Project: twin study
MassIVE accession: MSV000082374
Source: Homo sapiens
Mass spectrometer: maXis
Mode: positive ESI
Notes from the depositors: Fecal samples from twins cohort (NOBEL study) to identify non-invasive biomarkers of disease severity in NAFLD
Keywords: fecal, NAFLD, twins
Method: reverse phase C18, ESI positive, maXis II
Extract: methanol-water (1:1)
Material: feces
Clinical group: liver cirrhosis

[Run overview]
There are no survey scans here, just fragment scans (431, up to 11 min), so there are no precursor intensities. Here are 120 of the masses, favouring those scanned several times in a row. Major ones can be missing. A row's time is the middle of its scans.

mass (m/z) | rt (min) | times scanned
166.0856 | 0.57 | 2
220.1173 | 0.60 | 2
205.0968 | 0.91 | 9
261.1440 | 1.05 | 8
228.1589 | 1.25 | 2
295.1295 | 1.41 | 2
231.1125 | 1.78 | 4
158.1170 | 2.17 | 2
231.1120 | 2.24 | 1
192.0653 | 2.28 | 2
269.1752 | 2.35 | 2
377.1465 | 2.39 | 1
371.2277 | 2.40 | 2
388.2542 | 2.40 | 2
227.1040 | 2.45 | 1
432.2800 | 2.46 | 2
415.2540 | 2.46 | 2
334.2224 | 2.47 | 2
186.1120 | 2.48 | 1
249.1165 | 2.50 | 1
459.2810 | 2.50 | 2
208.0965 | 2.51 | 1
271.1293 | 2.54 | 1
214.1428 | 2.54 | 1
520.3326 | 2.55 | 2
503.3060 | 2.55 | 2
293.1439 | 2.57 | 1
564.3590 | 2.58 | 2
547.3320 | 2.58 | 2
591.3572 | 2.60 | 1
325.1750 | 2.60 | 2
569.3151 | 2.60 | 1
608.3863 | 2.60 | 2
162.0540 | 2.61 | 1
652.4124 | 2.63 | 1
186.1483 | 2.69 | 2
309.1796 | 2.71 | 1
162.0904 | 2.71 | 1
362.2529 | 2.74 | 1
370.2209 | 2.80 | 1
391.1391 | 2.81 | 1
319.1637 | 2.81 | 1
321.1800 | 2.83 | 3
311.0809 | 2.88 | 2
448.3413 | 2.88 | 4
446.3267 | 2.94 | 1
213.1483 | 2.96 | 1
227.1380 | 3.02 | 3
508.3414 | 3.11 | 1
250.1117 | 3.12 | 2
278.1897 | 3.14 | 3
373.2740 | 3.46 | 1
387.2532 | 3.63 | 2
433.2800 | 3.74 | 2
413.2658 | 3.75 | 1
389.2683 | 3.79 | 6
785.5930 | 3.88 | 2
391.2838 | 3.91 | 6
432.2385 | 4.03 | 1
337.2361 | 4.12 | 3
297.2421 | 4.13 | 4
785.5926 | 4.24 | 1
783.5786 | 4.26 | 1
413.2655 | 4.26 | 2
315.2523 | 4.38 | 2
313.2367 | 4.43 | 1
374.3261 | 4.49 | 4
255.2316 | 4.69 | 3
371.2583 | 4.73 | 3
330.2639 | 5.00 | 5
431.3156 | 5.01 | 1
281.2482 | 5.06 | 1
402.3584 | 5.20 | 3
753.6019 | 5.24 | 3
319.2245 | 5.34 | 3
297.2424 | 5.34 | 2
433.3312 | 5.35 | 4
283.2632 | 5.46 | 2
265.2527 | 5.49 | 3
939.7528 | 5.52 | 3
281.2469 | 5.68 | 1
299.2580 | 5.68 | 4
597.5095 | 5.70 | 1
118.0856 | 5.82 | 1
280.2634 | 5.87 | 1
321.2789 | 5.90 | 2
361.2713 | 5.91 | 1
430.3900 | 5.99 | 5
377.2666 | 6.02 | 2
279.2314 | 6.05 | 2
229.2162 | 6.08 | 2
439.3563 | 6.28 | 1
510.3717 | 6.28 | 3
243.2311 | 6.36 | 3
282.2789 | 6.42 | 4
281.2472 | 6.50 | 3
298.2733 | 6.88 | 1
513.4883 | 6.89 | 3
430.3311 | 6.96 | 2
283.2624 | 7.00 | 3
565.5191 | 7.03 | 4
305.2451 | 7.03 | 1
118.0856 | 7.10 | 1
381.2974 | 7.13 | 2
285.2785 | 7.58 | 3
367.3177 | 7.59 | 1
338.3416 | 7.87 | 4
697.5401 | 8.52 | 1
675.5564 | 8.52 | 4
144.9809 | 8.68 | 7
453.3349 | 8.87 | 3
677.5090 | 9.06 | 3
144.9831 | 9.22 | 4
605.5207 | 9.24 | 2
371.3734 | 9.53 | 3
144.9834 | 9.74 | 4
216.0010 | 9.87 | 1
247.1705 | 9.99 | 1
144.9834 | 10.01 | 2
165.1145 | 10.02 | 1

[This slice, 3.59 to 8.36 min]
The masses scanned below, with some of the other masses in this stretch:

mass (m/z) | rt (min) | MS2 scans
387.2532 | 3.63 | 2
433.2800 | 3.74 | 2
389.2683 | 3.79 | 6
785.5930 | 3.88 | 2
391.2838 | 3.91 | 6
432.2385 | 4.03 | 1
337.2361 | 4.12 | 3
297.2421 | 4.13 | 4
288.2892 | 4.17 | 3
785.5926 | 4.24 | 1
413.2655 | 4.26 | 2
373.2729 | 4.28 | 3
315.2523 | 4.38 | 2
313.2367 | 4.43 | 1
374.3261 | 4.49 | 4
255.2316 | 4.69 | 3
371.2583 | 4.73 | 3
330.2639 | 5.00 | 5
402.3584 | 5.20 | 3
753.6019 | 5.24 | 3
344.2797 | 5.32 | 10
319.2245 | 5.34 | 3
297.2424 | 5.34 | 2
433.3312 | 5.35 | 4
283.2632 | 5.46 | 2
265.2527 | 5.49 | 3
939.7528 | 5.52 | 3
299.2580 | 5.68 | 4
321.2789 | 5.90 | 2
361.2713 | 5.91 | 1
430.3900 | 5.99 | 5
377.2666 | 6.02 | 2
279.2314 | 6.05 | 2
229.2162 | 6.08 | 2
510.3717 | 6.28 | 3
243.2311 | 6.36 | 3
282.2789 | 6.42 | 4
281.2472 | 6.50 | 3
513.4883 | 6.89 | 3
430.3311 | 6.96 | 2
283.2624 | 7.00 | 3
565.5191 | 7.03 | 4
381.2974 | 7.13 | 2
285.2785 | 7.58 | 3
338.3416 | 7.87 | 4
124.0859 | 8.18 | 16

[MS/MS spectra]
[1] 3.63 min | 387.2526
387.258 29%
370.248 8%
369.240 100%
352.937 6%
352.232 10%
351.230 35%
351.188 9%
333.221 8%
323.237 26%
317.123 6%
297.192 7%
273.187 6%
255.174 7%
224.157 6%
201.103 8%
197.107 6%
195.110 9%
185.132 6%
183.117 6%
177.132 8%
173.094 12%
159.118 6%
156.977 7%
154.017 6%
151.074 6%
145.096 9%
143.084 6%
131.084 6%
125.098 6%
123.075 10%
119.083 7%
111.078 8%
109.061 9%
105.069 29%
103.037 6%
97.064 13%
Fragment formulas: 369.240 C24H33O3+, 351.230 C24H31O2+, 105.069 C8H9+. Ion formula C24H35O4+; adduct and structure open. (p = 0.98).
Candidates for C24H34O4 [M+H]+, with the chance of each:
11% 3,12-Dioxo-5beta-chol-14-en-24-oic Acid, CC(CCC(=O)O)C1CC=C2C3CCC4CC(=O)CCC4(C)C3CC(=O)C21C
7% 3,12-Dioxochol-4-en-24-oic Acid, CC(CCC(=O)O)C1CCC2C3CCC4=CC(=O)CCC4(C)C3CC(=O)C12C
7% 3,12-Dioxo-5beta-chol-7-en-24-oic Acid, CC(CCC(=O)O)C1CCC2C3=CCC4CC(=O)CCC4(C)C3CC(=O)C21C
6% 7,12-Dioxochol-5-en-24-oic Acid, CC(CCC(=O)O)C1CCC2C3C(=O)C=C4CCCCC4(C)C3CC(=O)C12C
69% not listed

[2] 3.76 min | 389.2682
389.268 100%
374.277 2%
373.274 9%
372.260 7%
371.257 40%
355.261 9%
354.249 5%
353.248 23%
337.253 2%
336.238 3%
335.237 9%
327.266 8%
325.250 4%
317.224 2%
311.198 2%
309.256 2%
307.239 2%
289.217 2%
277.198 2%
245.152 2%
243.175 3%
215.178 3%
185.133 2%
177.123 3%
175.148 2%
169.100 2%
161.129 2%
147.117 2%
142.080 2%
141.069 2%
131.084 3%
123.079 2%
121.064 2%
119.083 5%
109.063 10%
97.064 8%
Fragment formulas: 371.257 C24H35O3+, 353.248 C24H33O2+, 109.063 C7H9O+. Ion formula C24H37O4+; adduct and structure open. (p = 0.99) Class: Steroids and steroid derivatives.

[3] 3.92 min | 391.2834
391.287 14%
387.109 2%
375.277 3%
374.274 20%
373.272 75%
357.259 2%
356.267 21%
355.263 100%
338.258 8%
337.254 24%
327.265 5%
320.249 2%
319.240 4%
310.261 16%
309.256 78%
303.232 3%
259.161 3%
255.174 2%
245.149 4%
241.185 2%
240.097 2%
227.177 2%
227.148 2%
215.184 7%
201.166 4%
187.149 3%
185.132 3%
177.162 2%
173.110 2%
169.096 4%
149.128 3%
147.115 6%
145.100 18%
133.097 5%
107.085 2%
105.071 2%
[M+H]+ of 12-Ketolithocholic acid (C24H38O4); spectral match. CC(CCC(=O)O)C1CCC2C3CCC4CC(O)CCC4(C)C3CC(=O)C12C

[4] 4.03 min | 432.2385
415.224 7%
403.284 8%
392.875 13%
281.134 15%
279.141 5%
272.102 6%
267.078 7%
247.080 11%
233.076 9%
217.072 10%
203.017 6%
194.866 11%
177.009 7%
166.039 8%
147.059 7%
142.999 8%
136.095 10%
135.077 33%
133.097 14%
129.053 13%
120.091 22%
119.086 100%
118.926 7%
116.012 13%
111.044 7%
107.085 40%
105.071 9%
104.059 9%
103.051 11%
Assigned ions: 129.053 C6H9O3+, 119.086 C9H11+, 107.085 C8H11+. Ion formula C24H34NO6+; adduct and structure open. (p = 0.94)

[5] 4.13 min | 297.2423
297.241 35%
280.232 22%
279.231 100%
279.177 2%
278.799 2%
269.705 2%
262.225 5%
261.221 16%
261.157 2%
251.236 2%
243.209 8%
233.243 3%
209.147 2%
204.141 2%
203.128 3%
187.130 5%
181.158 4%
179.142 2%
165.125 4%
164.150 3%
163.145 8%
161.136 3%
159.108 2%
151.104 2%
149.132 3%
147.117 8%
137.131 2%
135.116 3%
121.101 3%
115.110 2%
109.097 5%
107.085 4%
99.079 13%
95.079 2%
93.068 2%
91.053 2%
Ion C18H33O3+, likely [M+H]+ of C18H32O3; structure open. (p = 0.92)

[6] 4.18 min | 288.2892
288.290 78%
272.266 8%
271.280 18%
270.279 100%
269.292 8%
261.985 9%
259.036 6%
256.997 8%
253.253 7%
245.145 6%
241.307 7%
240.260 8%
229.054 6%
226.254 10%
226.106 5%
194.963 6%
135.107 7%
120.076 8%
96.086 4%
Assigned ions: 270.279 C17H36NO+, 253.253 C17H33O+. Ion formula C17H38NO2+; adduct and structure open. (p = 0.94)

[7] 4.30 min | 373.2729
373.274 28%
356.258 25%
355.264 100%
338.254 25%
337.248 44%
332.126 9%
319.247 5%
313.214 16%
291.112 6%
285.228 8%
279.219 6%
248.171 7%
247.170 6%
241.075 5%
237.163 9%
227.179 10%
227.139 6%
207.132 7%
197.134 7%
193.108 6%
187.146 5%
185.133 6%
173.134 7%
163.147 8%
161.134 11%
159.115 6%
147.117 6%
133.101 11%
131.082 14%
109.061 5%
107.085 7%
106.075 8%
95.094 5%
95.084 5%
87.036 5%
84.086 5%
Ion formula C24H37O3+; adduct and structure open. May be an in-source fragment. (p = 0.99)

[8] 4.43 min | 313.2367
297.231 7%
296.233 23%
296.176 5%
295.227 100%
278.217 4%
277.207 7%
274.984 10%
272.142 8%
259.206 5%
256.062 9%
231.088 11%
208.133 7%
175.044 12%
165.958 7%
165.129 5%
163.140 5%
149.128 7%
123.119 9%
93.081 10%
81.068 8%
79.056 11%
Assigned ions: 295.227 C18H31O3+, 259.206 C18H27O+. Ion C18H33O4+, likely [M+H]+ of C18H32O4; structure open. (p = 0.90)

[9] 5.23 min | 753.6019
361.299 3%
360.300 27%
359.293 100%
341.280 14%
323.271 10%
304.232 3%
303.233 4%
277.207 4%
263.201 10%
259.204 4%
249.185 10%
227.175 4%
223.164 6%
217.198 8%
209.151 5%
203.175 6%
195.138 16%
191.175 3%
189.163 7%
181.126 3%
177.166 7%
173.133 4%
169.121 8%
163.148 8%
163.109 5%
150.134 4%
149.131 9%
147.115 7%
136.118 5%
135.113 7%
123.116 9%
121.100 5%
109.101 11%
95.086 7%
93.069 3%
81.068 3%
Ion formula C48H81O6+; adduct and structure open. (p = 1.00)

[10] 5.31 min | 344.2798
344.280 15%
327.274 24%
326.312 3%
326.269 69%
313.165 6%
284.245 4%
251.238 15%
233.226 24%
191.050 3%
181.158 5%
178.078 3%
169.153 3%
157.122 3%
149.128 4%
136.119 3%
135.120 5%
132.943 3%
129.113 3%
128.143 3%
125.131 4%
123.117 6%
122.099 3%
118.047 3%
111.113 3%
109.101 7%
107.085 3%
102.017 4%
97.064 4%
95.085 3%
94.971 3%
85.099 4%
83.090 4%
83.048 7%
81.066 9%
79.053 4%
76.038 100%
[M+H]+ of C19H37NO4. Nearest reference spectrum 2-(3-hydroxyheptadecanamido)acetic acid, CCCCCCCCCCCCCCC(O)CC(=O)NCC(=O)O; the fit is partial, so an isomer is as likely. Chain, branch and double-bond positions are not determined.

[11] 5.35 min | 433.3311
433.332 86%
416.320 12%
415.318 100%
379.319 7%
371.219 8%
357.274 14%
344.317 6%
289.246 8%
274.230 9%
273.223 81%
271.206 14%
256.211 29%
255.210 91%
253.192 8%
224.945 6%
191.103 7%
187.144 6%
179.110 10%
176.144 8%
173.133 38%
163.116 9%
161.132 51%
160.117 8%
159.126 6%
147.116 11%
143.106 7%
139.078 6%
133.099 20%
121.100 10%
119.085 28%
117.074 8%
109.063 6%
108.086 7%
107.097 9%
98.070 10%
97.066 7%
Ion formula C27H45O4+; adduct and structure open. (p = 0.99).
Candidates for C27H44O4 [M+H]+, with the chance of each:
16% CC1COC(C2(O)OC3CC4C5CCC6CC(O)CCC6(C)C5CCC4(C)C3C2C)C1
7% CC1COC2(OC3CC4C5CCC6CC(O)CCC6(C)C5CCC4(C)C3C2C)C1CO
5% CC1C2C(CC3C4CCC5CC(O)CCC5(C)C4C(O)CC32C)OC12CCC(C)(C)O2
4% CC1COC2(OC3CC4C5CCC6CC(O)CCC6(C)C5CCC4(C)C3C2C)C(O)C1
4% Barbourgenin, CC1C2C(CC3C4CCC5CC(O)CCC5(C)C4CCC32C)OC12CCC(CO)CO2
64% not listed

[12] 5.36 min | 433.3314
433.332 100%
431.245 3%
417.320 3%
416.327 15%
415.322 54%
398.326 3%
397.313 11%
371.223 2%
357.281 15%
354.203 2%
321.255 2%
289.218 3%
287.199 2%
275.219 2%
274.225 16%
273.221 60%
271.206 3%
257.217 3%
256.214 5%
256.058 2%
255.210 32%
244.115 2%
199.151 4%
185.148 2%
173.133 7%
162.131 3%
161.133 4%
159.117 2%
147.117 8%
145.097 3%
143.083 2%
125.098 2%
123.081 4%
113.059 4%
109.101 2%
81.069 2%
Fragment formulas: 415.322 C27H43O3+, 273.221 C19H29O+, 255.210 C19H27+, 147.117 C11H15+, 123.081 C8H11O+, 113.059 C6H9O2+. Ion C27H45O4+, likely [M+H]+ of C27H44O4; structure open. (p = 0.94)

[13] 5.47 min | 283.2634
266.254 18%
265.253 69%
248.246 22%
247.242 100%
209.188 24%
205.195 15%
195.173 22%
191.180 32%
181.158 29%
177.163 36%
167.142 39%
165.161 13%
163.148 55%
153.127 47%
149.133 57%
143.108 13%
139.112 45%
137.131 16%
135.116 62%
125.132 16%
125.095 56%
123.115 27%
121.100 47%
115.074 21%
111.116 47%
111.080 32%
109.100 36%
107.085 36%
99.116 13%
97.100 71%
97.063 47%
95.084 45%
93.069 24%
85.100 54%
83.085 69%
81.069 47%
Ion formula C18H35O2+; adduct and structure open. (p = 1.00)

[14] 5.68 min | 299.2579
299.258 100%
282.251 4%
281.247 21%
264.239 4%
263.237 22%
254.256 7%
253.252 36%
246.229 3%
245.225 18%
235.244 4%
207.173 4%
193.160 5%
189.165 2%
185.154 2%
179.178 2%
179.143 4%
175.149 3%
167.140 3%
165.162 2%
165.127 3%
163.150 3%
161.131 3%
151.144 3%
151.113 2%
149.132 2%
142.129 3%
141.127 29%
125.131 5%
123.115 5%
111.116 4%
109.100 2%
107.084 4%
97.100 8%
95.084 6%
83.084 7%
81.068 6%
Ion formula C18H35O3+; adduct and structure open. (p = 1.00)

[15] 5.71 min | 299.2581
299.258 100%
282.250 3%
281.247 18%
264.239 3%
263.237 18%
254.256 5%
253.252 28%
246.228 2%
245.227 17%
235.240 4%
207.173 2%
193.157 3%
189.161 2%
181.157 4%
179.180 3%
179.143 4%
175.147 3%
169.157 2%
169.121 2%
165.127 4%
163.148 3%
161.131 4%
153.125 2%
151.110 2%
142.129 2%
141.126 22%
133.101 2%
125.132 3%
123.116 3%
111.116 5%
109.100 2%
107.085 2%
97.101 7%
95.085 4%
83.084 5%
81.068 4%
Assigned product ions: 253.252 C17H33O+, 141.126 C9H17O+. Ion formula C18H35O3+; adduct and structure open. (p = 1.00)

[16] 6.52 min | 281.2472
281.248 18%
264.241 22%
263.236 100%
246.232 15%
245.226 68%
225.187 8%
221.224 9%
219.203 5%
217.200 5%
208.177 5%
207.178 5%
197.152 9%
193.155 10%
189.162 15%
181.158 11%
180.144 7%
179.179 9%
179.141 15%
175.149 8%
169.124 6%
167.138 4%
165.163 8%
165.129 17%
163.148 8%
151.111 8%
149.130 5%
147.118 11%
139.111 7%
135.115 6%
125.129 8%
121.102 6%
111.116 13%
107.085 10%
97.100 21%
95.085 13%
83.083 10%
Assigned ions: 263.236 C18H31O+, 245.226 C18H29+, 179.141 C12H19O+, 97.100 C7H13+. Ion formula C18H33O2+; adduct and structure open. (p = 1.00) Class: Fatty Acyls.

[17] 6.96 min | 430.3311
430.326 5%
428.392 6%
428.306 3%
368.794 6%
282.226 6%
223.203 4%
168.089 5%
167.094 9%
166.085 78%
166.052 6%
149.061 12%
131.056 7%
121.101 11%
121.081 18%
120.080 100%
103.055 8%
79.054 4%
Ion C27H44NO3+, likely [M+H]+ of C27H43NO3; structure open. (p = 0.97)

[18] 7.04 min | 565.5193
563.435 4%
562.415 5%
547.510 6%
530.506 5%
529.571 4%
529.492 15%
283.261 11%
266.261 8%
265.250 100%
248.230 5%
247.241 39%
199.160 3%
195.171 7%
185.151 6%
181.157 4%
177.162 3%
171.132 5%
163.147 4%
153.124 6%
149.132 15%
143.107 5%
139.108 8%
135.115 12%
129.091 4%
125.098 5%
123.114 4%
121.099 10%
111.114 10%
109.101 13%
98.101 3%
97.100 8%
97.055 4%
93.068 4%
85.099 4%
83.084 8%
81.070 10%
Assigned product ions: 265.250 C18H33O+, 247.241 C18H31+, 149.132 C11H17+. Ion formula C36H69O4+; adduct and structure open. (p = 1.00) Class: Fatty Acyls.

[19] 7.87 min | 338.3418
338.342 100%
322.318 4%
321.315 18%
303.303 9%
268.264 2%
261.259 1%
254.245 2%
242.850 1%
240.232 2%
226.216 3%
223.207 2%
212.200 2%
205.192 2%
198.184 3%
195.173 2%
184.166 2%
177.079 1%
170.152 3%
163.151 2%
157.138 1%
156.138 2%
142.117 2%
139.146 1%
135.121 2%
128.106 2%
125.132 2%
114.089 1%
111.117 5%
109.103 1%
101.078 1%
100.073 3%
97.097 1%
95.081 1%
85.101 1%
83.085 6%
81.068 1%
Peaks explained: 321.315 C22H41O+, 303.303 C22H39+, 83.085 C6H11+. Ion C22H44NO+, likely [M+H]+ of C22H43NO; structure open. (p = 0.95)

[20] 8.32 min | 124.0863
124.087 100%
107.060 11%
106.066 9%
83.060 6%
Peaks explained: 107.060 C6H7N2+, 83.060 C4H7N2+. Ion formula C6H10N3+; adduct and structure open. (p = 1.00) Class: Diazines.

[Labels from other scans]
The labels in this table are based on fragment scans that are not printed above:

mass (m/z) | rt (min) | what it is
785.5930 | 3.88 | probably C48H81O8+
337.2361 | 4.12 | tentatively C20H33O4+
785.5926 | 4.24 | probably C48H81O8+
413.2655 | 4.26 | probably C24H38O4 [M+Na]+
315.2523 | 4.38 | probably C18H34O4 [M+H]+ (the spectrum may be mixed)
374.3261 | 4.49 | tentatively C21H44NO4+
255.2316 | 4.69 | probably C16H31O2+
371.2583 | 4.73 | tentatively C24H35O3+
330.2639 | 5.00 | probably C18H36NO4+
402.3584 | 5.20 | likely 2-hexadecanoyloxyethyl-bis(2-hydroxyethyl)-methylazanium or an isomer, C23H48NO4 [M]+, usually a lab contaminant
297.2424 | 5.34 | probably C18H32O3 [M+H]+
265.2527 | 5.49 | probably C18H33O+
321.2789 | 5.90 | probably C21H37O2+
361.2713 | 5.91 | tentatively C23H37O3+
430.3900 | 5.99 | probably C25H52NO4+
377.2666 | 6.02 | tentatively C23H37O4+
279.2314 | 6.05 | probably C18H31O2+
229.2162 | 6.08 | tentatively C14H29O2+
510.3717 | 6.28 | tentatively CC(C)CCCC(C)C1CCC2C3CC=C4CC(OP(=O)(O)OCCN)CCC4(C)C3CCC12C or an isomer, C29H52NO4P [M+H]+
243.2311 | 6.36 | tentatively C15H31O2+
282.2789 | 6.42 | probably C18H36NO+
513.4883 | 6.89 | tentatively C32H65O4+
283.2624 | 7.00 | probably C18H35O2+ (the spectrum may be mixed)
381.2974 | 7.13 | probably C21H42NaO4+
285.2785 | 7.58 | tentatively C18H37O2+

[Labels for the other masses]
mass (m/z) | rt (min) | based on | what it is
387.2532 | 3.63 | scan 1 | C24H35O4+
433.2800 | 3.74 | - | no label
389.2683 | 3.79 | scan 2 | C24H37O4+
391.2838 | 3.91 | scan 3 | putatively 12-Ketolithocholic acid, C24H38O4 [M+H]+
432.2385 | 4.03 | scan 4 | C24H34NO6+
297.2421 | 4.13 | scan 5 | probably C18H32O3 [M+H]+
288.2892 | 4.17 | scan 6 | C17H38NO2+
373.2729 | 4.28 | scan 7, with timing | probably [M+H-H2O]+ of the molecule that gives 413.2655 (C24H38O4)
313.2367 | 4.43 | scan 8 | probably C18H32O4 [M+H]+
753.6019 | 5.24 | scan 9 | C48H81O6+
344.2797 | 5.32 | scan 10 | tentatively 2-(3-hydroxyheptadecanamido)acetic acid or an isomer, C19H37NO4 [M+H]+
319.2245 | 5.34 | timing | probably [M+Na]+ of the molecule that gives 297.2424 (C18H32O3)
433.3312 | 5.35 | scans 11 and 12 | probably C27H44O4 [M+H]+
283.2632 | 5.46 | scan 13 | C18H35O2+
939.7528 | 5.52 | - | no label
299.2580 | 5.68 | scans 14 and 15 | C18H35O3+
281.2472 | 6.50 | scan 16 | C18H33O2+
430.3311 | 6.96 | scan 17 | probably C27H43NO3 [M+H]+
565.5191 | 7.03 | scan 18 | C36H69O4+
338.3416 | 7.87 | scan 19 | probably C22H43NO [M+H]+
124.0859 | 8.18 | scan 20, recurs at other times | C6H10N3+ (perhaps background, or a peak's tail)

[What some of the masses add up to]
- At 4.26 min, 2 masses probably come from one molecule, C24H38O4: 413.2655 [M+Na]+ and 373.2729 [M+H-H2O]+.
- At 5.34 min, 2 masses probably come from one molecule, C18H32O3: 297.2424 [M+H]+ and 319.2245 [M+Na]+.